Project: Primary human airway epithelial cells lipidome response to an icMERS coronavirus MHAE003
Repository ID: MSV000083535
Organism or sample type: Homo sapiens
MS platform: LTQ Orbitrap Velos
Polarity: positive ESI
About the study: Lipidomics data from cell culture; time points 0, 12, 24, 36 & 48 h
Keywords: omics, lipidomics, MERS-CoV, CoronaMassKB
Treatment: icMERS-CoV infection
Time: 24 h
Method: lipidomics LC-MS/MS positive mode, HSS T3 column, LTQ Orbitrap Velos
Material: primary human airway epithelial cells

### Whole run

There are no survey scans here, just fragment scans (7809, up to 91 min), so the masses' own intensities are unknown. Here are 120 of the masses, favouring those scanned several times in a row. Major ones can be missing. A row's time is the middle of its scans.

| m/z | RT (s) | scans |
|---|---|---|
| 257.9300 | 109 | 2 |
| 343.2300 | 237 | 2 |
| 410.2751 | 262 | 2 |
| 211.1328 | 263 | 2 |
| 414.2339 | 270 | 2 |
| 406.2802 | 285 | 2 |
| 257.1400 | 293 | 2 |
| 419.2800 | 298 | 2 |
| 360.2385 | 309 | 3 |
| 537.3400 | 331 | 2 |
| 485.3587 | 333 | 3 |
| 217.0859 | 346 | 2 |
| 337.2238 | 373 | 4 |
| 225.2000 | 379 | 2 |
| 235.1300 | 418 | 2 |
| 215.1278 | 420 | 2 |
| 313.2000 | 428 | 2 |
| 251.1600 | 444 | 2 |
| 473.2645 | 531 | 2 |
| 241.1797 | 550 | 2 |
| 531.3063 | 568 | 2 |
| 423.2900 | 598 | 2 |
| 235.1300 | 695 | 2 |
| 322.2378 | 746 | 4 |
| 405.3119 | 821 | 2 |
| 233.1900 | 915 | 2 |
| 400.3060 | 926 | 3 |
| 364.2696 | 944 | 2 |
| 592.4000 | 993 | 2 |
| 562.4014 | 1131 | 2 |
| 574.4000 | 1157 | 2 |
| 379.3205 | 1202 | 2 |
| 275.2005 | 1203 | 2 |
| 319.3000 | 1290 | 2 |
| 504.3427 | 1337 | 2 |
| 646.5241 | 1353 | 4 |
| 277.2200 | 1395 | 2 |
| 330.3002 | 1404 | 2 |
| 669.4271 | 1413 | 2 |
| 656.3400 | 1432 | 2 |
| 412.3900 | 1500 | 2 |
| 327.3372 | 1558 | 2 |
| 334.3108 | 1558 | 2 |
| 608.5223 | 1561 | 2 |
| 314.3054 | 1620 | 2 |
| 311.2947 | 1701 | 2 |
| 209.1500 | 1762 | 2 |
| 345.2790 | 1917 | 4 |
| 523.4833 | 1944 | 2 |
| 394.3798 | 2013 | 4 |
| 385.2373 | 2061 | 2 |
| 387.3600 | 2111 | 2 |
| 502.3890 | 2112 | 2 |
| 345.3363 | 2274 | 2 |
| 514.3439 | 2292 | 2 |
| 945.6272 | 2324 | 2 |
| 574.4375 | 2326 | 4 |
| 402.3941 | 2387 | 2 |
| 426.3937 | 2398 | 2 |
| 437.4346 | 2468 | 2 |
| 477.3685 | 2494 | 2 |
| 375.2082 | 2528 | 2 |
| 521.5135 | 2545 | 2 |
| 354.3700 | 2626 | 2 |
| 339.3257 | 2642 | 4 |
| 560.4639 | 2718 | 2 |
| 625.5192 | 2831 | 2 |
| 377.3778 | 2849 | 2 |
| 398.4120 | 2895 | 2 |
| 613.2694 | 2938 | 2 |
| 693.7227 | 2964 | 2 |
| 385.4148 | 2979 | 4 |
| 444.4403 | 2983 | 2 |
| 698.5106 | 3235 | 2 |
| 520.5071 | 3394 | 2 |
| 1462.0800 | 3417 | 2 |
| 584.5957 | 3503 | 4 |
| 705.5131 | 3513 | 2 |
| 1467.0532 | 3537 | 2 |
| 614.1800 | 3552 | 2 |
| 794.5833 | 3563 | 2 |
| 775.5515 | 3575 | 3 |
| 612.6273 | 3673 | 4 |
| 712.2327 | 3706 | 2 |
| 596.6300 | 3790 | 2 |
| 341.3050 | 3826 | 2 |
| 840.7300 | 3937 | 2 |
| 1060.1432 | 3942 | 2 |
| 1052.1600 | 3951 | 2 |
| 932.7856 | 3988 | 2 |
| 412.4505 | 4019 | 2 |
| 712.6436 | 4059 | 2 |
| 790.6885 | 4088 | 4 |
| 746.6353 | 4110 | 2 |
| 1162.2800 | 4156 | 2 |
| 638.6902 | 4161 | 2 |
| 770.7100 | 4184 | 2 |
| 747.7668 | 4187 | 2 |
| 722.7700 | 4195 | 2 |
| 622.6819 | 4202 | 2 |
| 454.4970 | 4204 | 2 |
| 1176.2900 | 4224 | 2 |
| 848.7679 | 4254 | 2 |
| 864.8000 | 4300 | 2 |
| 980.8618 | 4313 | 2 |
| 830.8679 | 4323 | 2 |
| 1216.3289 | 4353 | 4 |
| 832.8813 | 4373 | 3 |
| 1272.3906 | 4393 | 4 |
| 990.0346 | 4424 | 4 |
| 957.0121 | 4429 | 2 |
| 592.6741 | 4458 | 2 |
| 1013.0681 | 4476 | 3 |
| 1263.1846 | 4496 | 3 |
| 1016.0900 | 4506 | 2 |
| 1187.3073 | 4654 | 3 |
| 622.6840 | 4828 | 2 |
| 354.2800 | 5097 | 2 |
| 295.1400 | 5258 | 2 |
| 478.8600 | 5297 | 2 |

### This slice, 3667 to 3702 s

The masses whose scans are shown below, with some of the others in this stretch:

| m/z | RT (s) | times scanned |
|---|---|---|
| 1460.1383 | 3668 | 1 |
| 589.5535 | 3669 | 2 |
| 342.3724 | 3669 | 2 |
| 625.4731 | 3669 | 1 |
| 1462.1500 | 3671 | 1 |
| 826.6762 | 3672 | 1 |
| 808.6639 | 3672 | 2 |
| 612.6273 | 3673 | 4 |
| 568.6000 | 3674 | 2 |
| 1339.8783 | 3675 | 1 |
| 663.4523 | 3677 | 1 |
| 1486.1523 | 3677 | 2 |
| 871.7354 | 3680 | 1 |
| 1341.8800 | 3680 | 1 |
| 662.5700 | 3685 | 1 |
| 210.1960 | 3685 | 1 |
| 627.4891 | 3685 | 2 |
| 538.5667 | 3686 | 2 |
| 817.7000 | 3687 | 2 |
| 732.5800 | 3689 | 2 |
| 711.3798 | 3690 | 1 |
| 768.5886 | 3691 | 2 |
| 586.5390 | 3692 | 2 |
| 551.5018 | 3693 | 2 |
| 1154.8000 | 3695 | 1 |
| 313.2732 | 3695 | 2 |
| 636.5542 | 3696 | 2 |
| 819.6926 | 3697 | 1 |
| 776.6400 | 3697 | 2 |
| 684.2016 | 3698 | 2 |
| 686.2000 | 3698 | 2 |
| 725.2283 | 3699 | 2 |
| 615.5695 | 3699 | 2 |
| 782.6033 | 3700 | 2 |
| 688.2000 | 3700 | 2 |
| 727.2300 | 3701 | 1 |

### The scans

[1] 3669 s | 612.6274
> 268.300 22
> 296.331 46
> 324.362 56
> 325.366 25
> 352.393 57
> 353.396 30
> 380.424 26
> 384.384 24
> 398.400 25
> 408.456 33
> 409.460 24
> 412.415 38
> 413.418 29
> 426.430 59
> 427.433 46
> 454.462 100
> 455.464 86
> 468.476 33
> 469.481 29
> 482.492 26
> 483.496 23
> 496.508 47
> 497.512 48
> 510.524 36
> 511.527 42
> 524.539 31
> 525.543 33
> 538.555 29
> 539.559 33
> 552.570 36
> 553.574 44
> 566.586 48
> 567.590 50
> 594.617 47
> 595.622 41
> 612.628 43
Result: Losses from the precursor: H2O to 594.617, C2H6O to 566.586.

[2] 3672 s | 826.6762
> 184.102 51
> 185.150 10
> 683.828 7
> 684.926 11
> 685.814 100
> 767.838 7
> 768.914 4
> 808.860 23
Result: Best ion formula, uncertain: C48H92NO9+. Much of the strong signal is not assigned to this ion.

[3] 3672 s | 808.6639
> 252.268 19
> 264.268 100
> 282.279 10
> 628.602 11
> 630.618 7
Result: hexosylceramide; HexCer 18:1;O2/24:2; C48H89NO8; [M+H]+.
Peak formulas, by exact mass:
- 630.618 C42H80NO2+
- 628.602 C42H78NO2+
- 282.279 C18H36NO+
- 264.268 C18H34N+
- 252.268 C17H34N+

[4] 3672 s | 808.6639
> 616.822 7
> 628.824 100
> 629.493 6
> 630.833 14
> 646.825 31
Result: Ion formula C48H90NO8+; adduct and structure open. A better scan would help confirm this. Much of the strong signal is not assigned to this ion.

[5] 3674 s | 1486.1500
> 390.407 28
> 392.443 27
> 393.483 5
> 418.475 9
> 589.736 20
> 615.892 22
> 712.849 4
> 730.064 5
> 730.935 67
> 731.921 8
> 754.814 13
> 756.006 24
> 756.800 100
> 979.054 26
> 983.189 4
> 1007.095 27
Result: Best ion formula, uncertain: C82H164N2NaO14P2+. This ion alone may not settle the call. Much of the strong signal is not assigned to this ion.

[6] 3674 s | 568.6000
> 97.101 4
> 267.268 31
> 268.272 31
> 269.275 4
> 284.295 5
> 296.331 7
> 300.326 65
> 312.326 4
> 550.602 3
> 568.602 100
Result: Best ion formula, uncertain: C37H78NO2+. A better scan would help confirm this. Estimated probability 0.66.
Peak formulas, by exact mass:
- 568.602 C37H78NO2+ (precursor)
- 312.326 C20H42NO+
- 300.326 C19H42NO+
- 296.331 C20H42N+
- 284.295 C18H38NO+
- 267.268 C18H35O+
- 97.101 C7H13+

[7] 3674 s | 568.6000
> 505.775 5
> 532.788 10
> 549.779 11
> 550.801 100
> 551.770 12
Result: Best ion formula, uncertain: C37H78NO2+. A better scan would help confirm this.

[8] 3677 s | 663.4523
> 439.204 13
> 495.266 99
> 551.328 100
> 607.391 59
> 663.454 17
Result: [M+H]+ of C42H63O4P, probably Tris(2,4-di-tert-butylphenyl)phosphate, CC(C)(C)c1ccc(OP(=O)(Oc2ccc(C(C)(C)C)cc2C(C)(C)C)Oc2ccc(C(C)(C)C)cc2C(C)(C)C)c(C(C)(C)C)c1. Estimated probability 0.80. Likely class: Organic phosphoric acids and derivatives.
Chance of each structure for C42H63O4P [M+H]+:
- Tris(2,4-di-tert-butylphenyl)phosphate, CC(C)(C)c1ccc(OP(=O)(Oc2ccc(C(C)(C)C)cc2C(C)(C)C)Oc2ccc(C(C)(C)C)cc2C(C)(C)C)c(C(C)(C)C)c1, p=0.80
- tris(3,5-ditert-butylphenyl) phosphate, CC(C)(C)c1cc(OP(=O)(Oc2cc(C(C)(C)C)cc(C(C)(C)C)c2)Oc2cc(C(C)(C)C)cc(C(C)(C)C)c2)cc(C(C)(C)C)c1, p=0.04
- something else, p=0.16
Peak formulas, by exact mass:
- 663.454 C42H64O4P+ (precursor)
- 607.391 C38H56O4P+ loss of C4H8
- 551.328 C34H48O4P+
- 495.266 C30H40O4P+
- 439.204 C26H32O4P+

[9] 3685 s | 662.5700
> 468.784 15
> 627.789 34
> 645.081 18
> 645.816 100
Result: Ion formula C41H76NO5+; adduct and structure open. A better scan would help confirm this. Much of the strong signal is not assigned to this ion.

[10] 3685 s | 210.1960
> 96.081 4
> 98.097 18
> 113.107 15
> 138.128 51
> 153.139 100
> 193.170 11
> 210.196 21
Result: Ion C12H24N3+, likely [M+H]+ of C12H23N3; structure open. Estimated probability 0.85.
Peak formulas, by exact mass:
- 210.196 C12H24N3+ (precursor)
- 193.170 C12H21N2+ loss of NH3
- 153.139 C9H17N2+ loss of C3H7N
- 138.128 C9H16N+ loss of C3H8N2
- 113.107 C6H13N2+ loss of C6H11N
- 98.097 C6H12N+
- 96.081 C6H10N+

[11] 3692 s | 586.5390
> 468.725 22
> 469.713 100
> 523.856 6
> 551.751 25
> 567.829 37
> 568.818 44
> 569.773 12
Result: Best ion formula, uncertain: C35H72NO5+. A better scan would help confirm this. Much of the strong signal is not assigned to this ion.

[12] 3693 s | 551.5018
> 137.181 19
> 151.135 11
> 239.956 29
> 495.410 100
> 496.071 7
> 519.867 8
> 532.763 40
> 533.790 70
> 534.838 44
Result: Ion formula C35H67O4+; adduct and structure open. A better scan would help confirm this.

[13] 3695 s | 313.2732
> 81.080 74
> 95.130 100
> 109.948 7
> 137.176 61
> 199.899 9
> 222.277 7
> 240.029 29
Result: Ion formula C19H37O3+; adduct and structure open. A better scan would help confirm this. Much of the strong signal is not assigned to this ion.

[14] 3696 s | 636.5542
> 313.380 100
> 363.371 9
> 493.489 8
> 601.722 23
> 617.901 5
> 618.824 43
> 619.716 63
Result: Best ion formula, uncertain: C39H74NO5+. A better scan would help confirm this. Much of the strong signal is not assigned to this ion.

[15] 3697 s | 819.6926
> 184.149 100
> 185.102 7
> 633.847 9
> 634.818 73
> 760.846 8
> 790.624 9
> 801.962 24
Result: Best ion formula, uncertain: C46H96N2O7P+. A better scan would help confirm this. Much of the strong signal is not assigned to this ion.

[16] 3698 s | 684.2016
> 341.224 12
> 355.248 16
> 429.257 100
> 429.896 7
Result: Reads as siloxane background ion. A better scan would help confirm this. Estimated probability 0.93.

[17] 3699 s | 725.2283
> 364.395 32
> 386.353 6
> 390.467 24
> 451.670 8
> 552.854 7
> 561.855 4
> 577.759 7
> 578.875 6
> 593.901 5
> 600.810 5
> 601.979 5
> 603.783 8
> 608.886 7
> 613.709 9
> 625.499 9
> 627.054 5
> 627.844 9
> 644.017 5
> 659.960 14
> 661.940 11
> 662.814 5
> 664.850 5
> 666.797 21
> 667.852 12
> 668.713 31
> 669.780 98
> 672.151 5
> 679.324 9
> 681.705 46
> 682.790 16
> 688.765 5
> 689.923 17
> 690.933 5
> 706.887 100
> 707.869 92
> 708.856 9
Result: Best ion formula, uncertain: C33H41O18+. Much of the strong signal is not assigned to this ion.

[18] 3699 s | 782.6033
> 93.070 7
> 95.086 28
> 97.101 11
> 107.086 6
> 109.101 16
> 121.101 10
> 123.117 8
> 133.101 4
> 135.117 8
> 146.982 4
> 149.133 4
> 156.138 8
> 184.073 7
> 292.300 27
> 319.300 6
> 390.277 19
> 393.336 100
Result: Ion formula C45H85NO7P+; adduct and structure open. Estimated probability 0.99. Likely class: Glycerophospholipids.
Peak formulas, by exact mass:
- 393.336 C25H45O3+
- 319.300 C22H39O+
- 292.300 C20H38N+
- 184.073 C5H15NO4P+
- 156.138 C9H18NO+
- 149.133 C11H17+
- 135.117 C10H15+
- 133.101 C10H13+
- 123.117 C9H15+
- 121.101 C9H13+
- 109.101 C8H13+
- 107.086 C8H11+
- 97.101 C7H13+
- 95.086 C7H11+
- 93.070 C7H9+

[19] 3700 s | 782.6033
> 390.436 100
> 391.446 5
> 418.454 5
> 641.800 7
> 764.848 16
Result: Ion formula C45H85NO7P+; adduct and structure open. A better scan would help confirm this. Much of the strong signal is not assigned to this ion.

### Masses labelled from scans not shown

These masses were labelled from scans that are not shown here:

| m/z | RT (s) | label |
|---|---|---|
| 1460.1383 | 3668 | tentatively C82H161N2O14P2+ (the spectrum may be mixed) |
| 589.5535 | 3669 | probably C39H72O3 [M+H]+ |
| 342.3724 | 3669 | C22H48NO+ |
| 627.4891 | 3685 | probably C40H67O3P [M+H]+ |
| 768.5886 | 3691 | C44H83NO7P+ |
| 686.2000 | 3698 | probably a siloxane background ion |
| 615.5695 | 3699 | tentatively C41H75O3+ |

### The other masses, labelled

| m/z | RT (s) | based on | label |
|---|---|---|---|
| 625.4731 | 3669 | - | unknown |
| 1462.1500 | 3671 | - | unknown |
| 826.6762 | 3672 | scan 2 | tentatively C48H92NO9+ (the spectrum may be mixed) |
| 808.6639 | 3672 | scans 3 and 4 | HexCer 18:1;O2/24:2, C48H89NO8 [M+H]+ |
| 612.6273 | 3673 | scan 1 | unknown |
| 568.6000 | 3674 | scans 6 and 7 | tentatively C37H78NO2+ |
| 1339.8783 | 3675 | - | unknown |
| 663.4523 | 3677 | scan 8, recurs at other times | likely Tris(2,4-di-tert-butylphenyl)phosphate, C42H63O4P [M+H]+, usually a lab contaminant (perhaps background, or a peak's tail) |
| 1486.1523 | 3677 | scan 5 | tentatively C82H164N2NaO14P2+ (the spectrum may be mixed) |
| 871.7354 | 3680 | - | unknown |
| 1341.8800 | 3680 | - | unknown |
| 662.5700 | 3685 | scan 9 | probably C41H76NO5+ (the spectrum may be mixed) |
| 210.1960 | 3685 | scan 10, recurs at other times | probably C12H23N3 [M+H]+ (perhaps background, or a peak's tail) |
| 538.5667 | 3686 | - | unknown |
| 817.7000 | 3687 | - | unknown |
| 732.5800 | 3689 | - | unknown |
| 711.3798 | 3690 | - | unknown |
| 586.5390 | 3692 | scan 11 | tentatively C35H72NO5+ (the spectrum may be mixed) |
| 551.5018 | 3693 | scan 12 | probably C35H67O4+ |
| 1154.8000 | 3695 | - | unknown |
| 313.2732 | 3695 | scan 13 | probably C19H37O3+ (the spectrum may be mixed) |
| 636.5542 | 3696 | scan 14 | tentatively C39H74NO5+ (the spectrum may be mixed) |
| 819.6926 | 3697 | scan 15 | tentatively C46H96N2O7P+ (the spectrum may be mixed) |
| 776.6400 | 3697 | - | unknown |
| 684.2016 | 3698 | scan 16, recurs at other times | probably a siloxane background ion (perhaps background, or a peak's tail) |
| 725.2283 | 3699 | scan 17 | tentatively C33H41O18+ (the spectrum may be mixed) |
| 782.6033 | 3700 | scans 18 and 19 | C45H85NO7P+ |
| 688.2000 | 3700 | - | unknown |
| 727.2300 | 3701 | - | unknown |